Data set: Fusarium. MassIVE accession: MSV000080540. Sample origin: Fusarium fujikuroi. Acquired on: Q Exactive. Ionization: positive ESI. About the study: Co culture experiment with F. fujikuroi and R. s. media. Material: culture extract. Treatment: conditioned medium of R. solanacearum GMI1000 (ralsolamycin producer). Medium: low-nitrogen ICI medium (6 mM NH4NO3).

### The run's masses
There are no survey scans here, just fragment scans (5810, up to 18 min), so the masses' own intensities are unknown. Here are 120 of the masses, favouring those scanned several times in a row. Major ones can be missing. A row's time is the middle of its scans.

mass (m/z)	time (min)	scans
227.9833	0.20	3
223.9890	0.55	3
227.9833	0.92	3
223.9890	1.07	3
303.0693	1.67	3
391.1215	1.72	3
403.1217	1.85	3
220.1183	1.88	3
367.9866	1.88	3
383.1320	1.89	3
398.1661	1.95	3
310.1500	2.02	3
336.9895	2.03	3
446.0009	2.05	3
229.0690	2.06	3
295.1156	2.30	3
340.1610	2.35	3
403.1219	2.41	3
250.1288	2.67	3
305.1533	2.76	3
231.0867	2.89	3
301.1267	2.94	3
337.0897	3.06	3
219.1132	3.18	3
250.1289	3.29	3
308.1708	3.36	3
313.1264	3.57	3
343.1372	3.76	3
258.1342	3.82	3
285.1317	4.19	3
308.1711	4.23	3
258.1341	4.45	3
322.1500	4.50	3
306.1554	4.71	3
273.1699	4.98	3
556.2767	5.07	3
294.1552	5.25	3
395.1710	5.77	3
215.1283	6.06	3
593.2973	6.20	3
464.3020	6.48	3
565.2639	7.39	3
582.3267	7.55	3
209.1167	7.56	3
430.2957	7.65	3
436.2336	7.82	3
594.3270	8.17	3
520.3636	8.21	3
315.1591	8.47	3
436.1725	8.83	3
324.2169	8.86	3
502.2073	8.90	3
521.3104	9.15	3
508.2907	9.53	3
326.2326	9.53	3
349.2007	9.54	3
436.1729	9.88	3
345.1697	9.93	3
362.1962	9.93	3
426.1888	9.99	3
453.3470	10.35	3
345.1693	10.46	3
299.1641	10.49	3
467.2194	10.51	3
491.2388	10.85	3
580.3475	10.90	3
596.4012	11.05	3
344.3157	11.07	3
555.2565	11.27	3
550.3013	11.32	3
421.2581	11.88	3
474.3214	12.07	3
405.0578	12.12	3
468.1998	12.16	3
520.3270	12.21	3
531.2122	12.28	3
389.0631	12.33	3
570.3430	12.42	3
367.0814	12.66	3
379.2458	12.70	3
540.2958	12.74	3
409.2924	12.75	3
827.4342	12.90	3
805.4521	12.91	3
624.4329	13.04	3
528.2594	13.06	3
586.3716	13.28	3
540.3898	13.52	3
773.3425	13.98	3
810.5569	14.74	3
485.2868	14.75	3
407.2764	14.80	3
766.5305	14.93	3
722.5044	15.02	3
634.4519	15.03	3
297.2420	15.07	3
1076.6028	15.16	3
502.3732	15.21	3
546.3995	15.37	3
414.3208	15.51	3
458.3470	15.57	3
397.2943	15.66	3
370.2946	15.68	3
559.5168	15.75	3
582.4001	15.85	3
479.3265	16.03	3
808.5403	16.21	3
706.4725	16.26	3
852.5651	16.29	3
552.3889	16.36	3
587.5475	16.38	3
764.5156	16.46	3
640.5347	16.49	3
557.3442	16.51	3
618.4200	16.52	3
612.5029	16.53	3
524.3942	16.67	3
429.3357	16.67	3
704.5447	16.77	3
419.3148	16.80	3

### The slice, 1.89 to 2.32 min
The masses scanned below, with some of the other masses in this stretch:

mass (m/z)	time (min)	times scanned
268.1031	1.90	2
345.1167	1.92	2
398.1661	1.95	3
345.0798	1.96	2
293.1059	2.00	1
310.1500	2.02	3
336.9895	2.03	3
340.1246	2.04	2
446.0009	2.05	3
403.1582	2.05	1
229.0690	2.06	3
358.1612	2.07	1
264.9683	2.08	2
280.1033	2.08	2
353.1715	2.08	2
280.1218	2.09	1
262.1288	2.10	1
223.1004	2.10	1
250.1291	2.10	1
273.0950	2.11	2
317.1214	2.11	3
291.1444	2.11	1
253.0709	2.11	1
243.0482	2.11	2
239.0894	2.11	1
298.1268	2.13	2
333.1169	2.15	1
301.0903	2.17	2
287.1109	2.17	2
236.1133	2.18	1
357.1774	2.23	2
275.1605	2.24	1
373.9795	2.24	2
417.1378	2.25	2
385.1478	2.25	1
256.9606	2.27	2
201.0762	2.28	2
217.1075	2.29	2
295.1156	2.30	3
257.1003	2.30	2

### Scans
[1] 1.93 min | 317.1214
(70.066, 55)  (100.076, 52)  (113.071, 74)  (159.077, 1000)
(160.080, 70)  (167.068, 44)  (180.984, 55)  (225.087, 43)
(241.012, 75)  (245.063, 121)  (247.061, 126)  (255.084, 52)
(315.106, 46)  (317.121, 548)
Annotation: Ion formula probably C12H22NaO8+. This ion alone may not settle the call.

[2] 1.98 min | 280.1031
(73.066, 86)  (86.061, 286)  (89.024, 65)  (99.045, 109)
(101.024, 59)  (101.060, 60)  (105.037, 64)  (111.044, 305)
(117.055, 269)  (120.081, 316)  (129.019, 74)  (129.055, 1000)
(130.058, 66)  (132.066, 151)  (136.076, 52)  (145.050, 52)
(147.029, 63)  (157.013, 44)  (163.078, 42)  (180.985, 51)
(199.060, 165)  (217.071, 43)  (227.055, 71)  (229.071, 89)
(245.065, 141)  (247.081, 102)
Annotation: Ion formula probably C10H18NO8+. A better scan would help confirm this. (p = 0.60).
Peak formulas, by exact mass: 245.065 C10H13O7+ (H2O + NH3 lost); 227.055 C10H11O6+ (2 H2O + NH3 lost); 217.071 C9H13O6+ (CH5NO2 lost); 199.060 C9H11O5+; 147.029 C5H7O5+; 145.050 C6H9O4+; 129.055 C6H9O3+; 129.019 C5H5O4+; 117.055 C5H9O3+; 111.044 C6H7O2+; 101.060 C5H9O2+; 101.024 C4H5O3+; 99.045 C5H7O2+; 89.024 C3H5O3+; 73.066 C4H9O+

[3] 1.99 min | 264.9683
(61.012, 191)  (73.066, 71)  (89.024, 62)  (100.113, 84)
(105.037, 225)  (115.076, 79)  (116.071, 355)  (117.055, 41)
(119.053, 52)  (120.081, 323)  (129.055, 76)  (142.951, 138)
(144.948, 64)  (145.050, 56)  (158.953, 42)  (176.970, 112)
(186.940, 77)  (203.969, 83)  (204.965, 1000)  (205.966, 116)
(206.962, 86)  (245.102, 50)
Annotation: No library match. Formula: undetermined.

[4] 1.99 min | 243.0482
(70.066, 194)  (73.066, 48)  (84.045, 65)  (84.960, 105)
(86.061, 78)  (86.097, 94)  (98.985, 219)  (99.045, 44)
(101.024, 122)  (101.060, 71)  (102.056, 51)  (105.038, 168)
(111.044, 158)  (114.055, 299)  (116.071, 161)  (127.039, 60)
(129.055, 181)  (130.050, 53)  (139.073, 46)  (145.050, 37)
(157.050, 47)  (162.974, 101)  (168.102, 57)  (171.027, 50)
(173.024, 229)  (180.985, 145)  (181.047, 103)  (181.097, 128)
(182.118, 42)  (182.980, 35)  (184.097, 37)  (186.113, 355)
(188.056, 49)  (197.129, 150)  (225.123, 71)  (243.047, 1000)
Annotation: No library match. Formula: undetermined. Small ions: 129.055 C6H9O3+, 127.039 C6H7O3+, 111.044 C6H7O2+, 101.060 C5H9O2+, 101.024 C4H5O3+, 99.045 C5H7O2+, 84.045 C4H6NO+, 73.066 C4H9O+. Often a marker: 84.045 (glutamate or glutamine fragment); isomers are possible.

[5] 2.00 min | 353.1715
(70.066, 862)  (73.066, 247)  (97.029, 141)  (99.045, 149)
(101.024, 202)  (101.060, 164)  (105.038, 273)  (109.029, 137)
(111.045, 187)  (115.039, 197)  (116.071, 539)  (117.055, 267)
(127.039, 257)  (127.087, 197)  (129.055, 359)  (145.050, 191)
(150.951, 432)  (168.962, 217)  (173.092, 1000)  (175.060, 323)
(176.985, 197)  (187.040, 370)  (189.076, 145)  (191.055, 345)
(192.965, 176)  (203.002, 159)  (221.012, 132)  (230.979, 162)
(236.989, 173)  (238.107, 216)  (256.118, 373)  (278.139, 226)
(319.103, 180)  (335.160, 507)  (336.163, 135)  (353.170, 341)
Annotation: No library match. Ranked ion formulas (unconfirmed): C17H25N2O6+ 0.49. Small ions: 173.092 C7H13N2O3+, 129.055 C6H9O3+, 127.087 C6H11N2O+, 127.039 C6H7O3+, 117.055 C5H9O3+, 116.071 C5H10NO2+, 115.039 C5H7O3+, 111.045 C6H7O2+, 109.029 C6H5O2+, 101.060 C5H9O2+, 101.024 C4H5O3+, 99.045 C5H7O2+, 97.029 C5H5O2+, 73.066 C4H9O+, 70.066 C4H8N+. Often a marker: 70.066 (proline immonium); isomers are possible.

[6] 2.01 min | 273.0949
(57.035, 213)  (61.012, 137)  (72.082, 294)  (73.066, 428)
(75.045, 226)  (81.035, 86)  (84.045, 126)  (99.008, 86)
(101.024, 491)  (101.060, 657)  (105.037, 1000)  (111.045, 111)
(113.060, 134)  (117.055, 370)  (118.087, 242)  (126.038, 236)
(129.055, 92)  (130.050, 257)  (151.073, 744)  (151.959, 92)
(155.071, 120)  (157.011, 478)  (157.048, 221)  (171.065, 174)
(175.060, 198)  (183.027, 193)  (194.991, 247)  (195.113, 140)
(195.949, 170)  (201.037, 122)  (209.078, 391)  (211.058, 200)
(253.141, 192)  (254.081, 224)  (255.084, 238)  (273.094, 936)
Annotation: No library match. Formula: undetermined. Small ions: 130.050 C5H8NO3+, 129.055 C6H9O3+, 118.087 C5H12NO2+, 117.055 C5H9O3+, 111.045 C6H7O2+, 101.060 C5H9O2+, 101.024 C4H5O3+, 84.045 C4H6NO+, 81.035 C5H5O+, 75.045 C3H7O2+, 73.066 C4H9O+, 72.082 C4H10N+.

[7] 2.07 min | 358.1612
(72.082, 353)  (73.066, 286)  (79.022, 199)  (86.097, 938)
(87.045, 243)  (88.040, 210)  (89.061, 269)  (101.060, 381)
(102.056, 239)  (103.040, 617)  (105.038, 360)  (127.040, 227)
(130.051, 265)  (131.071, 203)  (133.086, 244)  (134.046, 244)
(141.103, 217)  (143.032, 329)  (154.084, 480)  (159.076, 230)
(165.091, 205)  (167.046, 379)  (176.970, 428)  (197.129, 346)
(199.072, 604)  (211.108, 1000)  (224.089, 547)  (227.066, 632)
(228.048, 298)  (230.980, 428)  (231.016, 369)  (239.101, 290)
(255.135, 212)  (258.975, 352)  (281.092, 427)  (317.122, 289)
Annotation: Ion formula probably C15H24N3O7+. This spectrum alone may not be enough to confirm it. (p = 0.57).
Peak formulas, by exact mass: 317.122 C12H19N3O7+•; 255.135 C12H19N2O4+; 227.066 C9H11N2O5+; 211.108 C10H15N2O3+; 199.072 C8H11N2O4+; 197.129 C10H17N2O2+; 167.046 C7H7N2O3+; 165.091 C10H13O2+; 159.076 C6H11N2O3+; 141.103 C7H13N2O+; 134.046 C4H8NO4+; 133.086 C6H13O3+; 131.071 C6H11O3+; 130.051 C5H8NO3+; 127.040 C6H7O3+; 103.040 C4H7O3+; 102.056 C4H8NO2+; 101.060 C5H9O2+; 89.061 C4H9O2+; 88.040 C3H6NO2+; 87.045 C4H7O2+; 86.097 C5H12N+; 73.066 C4H9O+; 72.082 C4H10N+

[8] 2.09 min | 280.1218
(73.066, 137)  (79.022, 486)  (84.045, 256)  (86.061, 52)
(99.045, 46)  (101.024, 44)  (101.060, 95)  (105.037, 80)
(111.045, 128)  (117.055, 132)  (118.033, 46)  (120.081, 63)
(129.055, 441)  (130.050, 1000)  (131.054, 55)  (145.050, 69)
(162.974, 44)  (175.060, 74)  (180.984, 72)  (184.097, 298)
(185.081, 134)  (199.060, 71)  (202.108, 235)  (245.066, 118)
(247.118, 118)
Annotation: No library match. Ranked ion formulas (unconfirmed): C11H22NO5S+ 0.48. Small ions: 130.050 C5H8NO3+, 129.055 C6H9O3+, 120.081 C8H10N+, 117.055 C5H9O3+, 101.060 C5H9O2+, 86.061 C4H8NO+, 84.045 C4H6NO+, 73.066 C4H9O+. Often a marker: 84.045 (glutamate or glutamine fragment); isomers are possible.

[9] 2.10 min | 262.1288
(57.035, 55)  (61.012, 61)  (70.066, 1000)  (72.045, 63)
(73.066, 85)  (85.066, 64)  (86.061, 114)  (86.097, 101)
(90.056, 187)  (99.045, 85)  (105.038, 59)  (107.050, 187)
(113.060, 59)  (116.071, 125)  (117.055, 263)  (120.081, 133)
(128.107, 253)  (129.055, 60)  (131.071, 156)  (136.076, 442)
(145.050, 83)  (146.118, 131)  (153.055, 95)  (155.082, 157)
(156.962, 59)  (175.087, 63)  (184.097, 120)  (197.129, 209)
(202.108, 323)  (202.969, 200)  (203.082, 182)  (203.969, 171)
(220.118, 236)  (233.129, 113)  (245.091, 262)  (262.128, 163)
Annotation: C11H20NO6+; most likely C11H19NO6 as [M+H]+. No structure assigned. A better scan would help confirm this. (p = 0.72).
Peak formulas, by exact mass: 262.128 precursor; 220.118 C9H18NO5+ (C2H2O lost); 202.108 C9H16NO4+ (C2H4O2 lost); 184.097 C9H14NO3+ (C2H6O3 lost); 153.055 C8H9O3+; 146.118 C7H16NO2+; 145.050 C6H9O4+; 136.076 C8H10NO+; 131.071 C6H11O3+; 129.055 C6H9O3+; 128.107 C7H14NO+; 120.081 C8H10N+; 117.055 C5H9O3+; 116.071 C5H10NO2+; 113.060 C6H9O2+; 107.050 C7H7O+; 99.045 C5H7O2+; 90.056 C3H8NO2+; 86.097 C5H12N+; 86.061 C4H8NO+; 85.066 C5H9O+; 73.066 C4H9O+; 72.045 C3H6NO+; 70.066 C4H8N+; 57.035 C3H5O+

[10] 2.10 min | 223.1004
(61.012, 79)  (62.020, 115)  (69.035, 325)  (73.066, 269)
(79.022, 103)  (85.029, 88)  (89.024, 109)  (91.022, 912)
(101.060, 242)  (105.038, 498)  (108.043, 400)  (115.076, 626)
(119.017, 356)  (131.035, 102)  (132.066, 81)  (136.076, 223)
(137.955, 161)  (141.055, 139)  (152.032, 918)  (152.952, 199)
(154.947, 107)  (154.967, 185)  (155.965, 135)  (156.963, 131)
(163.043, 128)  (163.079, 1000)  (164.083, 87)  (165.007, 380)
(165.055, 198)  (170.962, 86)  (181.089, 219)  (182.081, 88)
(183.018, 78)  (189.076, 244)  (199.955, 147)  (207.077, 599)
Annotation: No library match. Formula: undetermined. Mass differences fit C2H2O to 181.089, C2H4O2 to 163.079. Small ions: 115.076 C6H11O2+, 101.060 C5H9O2+, 89.024 C3H5O3+, 73.066 C4H9O+.

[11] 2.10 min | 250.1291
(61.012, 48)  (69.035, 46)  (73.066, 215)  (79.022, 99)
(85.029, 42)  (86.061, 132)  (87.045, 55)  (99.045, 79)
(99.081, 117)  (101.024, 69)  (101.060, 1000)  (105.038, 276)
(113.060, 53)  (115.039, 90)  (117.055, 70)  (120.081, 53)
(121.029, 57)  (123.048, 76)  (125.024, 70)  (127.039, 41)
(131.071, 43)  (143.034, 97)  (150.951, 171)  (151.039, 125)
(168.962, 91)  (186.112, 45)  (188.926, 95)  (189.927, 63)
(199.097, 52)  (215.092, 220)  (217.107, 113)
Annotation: Ion formula probably C10H20NO6+. A better scan would help confirm this. (p = 0.72).
Peak formulas, by exact mass: 215.092 C10H15O5+ (H2O + NH3 lost); 186.112 C9H16NO3+ (CH2O2 + H2O lost); 151.039 C8H7O3+; 131.071 C6H11O3+; 127.039 C6H7O3+; 125.024 C6H5O3+; 121.029 C7H5O2+; 117.055 C5H9O3+; 115.039 C5H7O3+; 113.060 C6H9O2+; 101.060 C5H9O2+; 101.024 C4H5O3+; 99.081 C6H11O+; 99.045 C5H7O2+; 87.045 C4H7O2+; 85.029 C4H5O2+; 73.066 C4H9O+; 69.035 C4H5O+

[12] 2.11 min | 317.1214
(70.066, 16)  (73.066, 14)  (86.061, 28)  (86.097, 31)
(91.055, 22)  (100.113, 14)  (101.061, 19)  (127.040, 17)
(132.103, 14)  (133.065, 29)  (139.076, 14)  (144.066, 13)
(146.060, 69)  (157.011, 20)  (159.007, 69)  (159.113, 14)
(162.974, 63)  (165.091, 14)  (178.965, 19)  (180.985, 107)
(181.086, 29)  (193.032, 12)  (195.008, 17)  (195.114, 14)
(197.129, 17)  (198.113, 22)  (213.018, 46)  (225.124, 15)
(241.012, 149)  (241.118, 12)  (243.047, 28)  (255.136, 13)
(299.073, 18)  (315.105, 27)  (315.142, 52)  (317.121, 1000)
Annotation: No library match. Formula: undetermined. Small ions: 144.066 C6H10NO3+, 132.103 C6H14NO2+, 127.040 C6H7O3+, 101.061 C5H9O2+, 100.113 C6H14N+, 91.055 C7H7+, 86.097 C5H12N+, 86.061 C4H8NO+. Often a marker: 86.097 (leucine or isoleucine immonium); isomers are possible.

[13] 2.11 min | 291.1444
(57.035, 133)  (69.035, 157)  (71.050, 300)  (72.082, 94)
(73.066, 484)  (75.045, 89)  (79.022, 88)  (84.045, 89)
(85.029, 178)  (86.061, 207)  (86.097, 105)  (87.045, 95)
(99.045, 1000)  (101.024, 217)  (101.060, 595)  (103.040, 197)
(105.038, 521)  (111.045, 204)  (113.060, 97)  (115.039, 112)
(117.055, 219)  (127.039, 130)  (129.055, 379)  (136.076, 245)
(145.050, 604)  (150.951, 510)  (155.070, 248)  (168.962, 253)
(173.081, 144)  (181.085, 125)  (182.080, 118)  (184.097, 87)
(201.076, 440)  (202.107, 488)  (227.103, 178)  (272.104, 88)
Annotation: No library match. Formula: undetermined. Small ions: 136.076 C8H10NO+, 129.055 C6H9O3+, 127.039 C6H7O3+, 117.055 C5H9O3+, 115.039 C5H7O3+, 113.060 C6H9O2+, 111.045 C6H7O2+, 103.040 C4H7O3+, 101.060 C5H9O2+, 101.024 C4H5O3+, 99.045 C5H7O2+, 87.045 C4H7O2+, 86.097 C5H12N+, 86.061 C4H8NO+, 85.029 C4H5O2+, 84.045 C4H6NO+, 75.045 C3H7O2+, 73.066 C4H9O+, 72.082 C4H10N+, 71.050 C4H7O+, 69.035 C4H5O+. Often a marker: 136.076 (tyrosine immonium); isomers are possible.

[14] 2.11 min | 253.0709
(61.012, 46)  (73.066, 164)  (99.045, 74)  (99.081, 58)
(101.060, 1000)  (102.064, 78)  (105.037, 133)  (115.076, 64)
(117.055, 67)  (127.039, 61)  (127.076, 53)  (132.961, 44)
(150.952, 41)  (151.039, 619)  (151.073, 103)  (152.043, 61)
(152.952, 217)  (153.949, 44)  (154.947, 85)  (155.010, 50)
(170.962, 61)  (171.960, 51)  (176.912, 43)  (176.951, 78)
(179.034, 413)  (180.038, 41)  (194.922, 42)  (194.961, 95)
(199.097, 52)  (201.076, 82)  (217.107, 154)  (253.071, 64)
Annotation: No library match. Ranked ion formulas (unconfirmed): C12H13O6+ 0.69. The first would be C12H12O6 as [M+H]+. Under C12H13O6+: assigned ions: 179.034 C9H7O4+, 151.039 C8H7O3+, 127.039 C6H7O3+, 117.055 C5H9O3+, 101.060 C5H9O2+, 99.045 C5H7O2+, 73.066 C4H9O+.

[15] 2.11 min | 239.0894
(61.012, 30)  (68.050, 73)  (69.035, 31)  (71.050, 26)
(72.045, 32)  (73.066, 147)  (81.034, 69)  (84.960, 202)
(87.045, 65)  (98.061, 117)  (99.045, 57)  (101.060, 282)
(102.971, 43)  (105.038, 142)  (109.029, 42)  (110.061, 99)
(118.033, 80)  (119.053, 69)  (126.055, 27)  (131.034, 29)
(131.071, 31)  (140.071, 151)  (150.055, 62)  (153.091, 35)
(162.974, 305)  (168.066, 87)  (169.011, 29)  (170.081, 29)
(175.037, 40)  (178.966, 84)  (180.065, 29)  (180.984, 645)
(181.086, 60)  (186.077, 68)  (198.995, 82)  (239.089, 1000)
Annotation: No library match. Formula: undetermined. Small ions: 110.061 C6H8NO+, 101.060 C5H9O2+, 99.045 C5H7O2+, 98.061 C5H8NO+, 87.045 C4H7O2+, 81.034 C5H5O+, 73.066 C4H9O+, 68.050 C4H6N+.

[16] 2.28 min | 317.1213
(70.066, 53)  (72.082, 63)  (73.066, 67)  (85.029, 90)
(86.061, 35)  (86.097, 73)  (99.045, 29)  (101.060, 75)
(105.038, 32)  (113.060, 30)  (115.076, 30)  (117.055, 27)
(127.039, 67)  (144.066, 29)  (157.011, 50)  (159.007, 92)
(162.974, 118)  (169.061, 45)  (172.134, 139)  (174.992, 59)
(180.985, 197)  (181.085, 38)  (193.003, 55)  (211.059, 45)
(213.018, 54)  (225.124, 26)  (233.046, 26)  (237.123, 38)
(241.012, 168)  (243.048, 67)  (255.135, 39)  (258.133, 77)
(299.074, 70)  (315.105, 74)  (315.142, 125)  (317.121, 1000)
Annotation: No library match. Formula: undetermined. Small ions: 169.061 C7H9N2O3+, 144.066 C6H10NO3+, 127.039 C6H7O3+, 117.055 C5H9O3+, 115.076 C6H11O2+, 113.060 C6H9O2+, 101.060 C5H9O2+, 99.045 C5H7O2+, 86.097 C5H12N+, 86.061 C4H8NO+, 85.029 C4H5O2+, 73.066 C4H9O+, 72.082 C4H10N+, 70.066 C4H8N+. Often a marker: 86.097 (leucine or isoleucine immonium), 70.066 (proline immonium); isomers are possible.

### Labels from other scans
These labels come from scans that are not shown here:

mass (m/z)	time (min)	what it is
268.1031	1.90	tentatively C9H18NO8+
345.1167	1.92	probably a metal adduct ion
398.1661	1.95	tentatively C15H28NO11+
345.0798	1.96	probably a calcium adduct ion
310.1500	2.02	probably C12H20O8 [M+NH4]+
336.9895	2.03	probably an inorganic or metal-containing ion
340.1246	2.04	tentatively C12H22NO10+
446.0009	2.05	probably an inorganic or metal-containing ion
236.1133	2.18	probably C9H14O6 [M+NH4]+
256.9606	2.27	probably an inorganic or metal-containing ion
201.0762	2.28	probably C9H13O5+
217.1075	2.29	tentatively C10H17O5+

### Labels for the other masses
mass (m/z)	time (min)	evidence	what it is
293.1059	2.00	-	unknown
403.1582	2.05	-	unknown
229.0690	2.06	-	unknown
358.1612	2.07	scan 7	tentatively C15H24N3O7+
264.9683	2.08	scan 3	unknown
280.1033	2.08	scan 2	tentatively C10H18NO8+
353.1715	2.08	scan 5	unknown
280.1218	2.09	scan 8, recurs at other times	unknown (perhaps background, or a peak's tail)
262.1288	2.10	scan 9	probably C11H19NO6 [M+H]+
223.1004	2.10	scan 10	unknown
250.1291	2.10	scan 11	tentatively C10H20NO6+
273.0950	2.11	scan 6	unknown
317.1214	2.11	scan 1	tentatively C12H22NaO8+
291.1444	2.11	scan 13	unknown
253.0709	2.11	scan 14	unknown
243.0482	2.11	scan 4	unknown
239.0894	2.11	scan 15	unknown
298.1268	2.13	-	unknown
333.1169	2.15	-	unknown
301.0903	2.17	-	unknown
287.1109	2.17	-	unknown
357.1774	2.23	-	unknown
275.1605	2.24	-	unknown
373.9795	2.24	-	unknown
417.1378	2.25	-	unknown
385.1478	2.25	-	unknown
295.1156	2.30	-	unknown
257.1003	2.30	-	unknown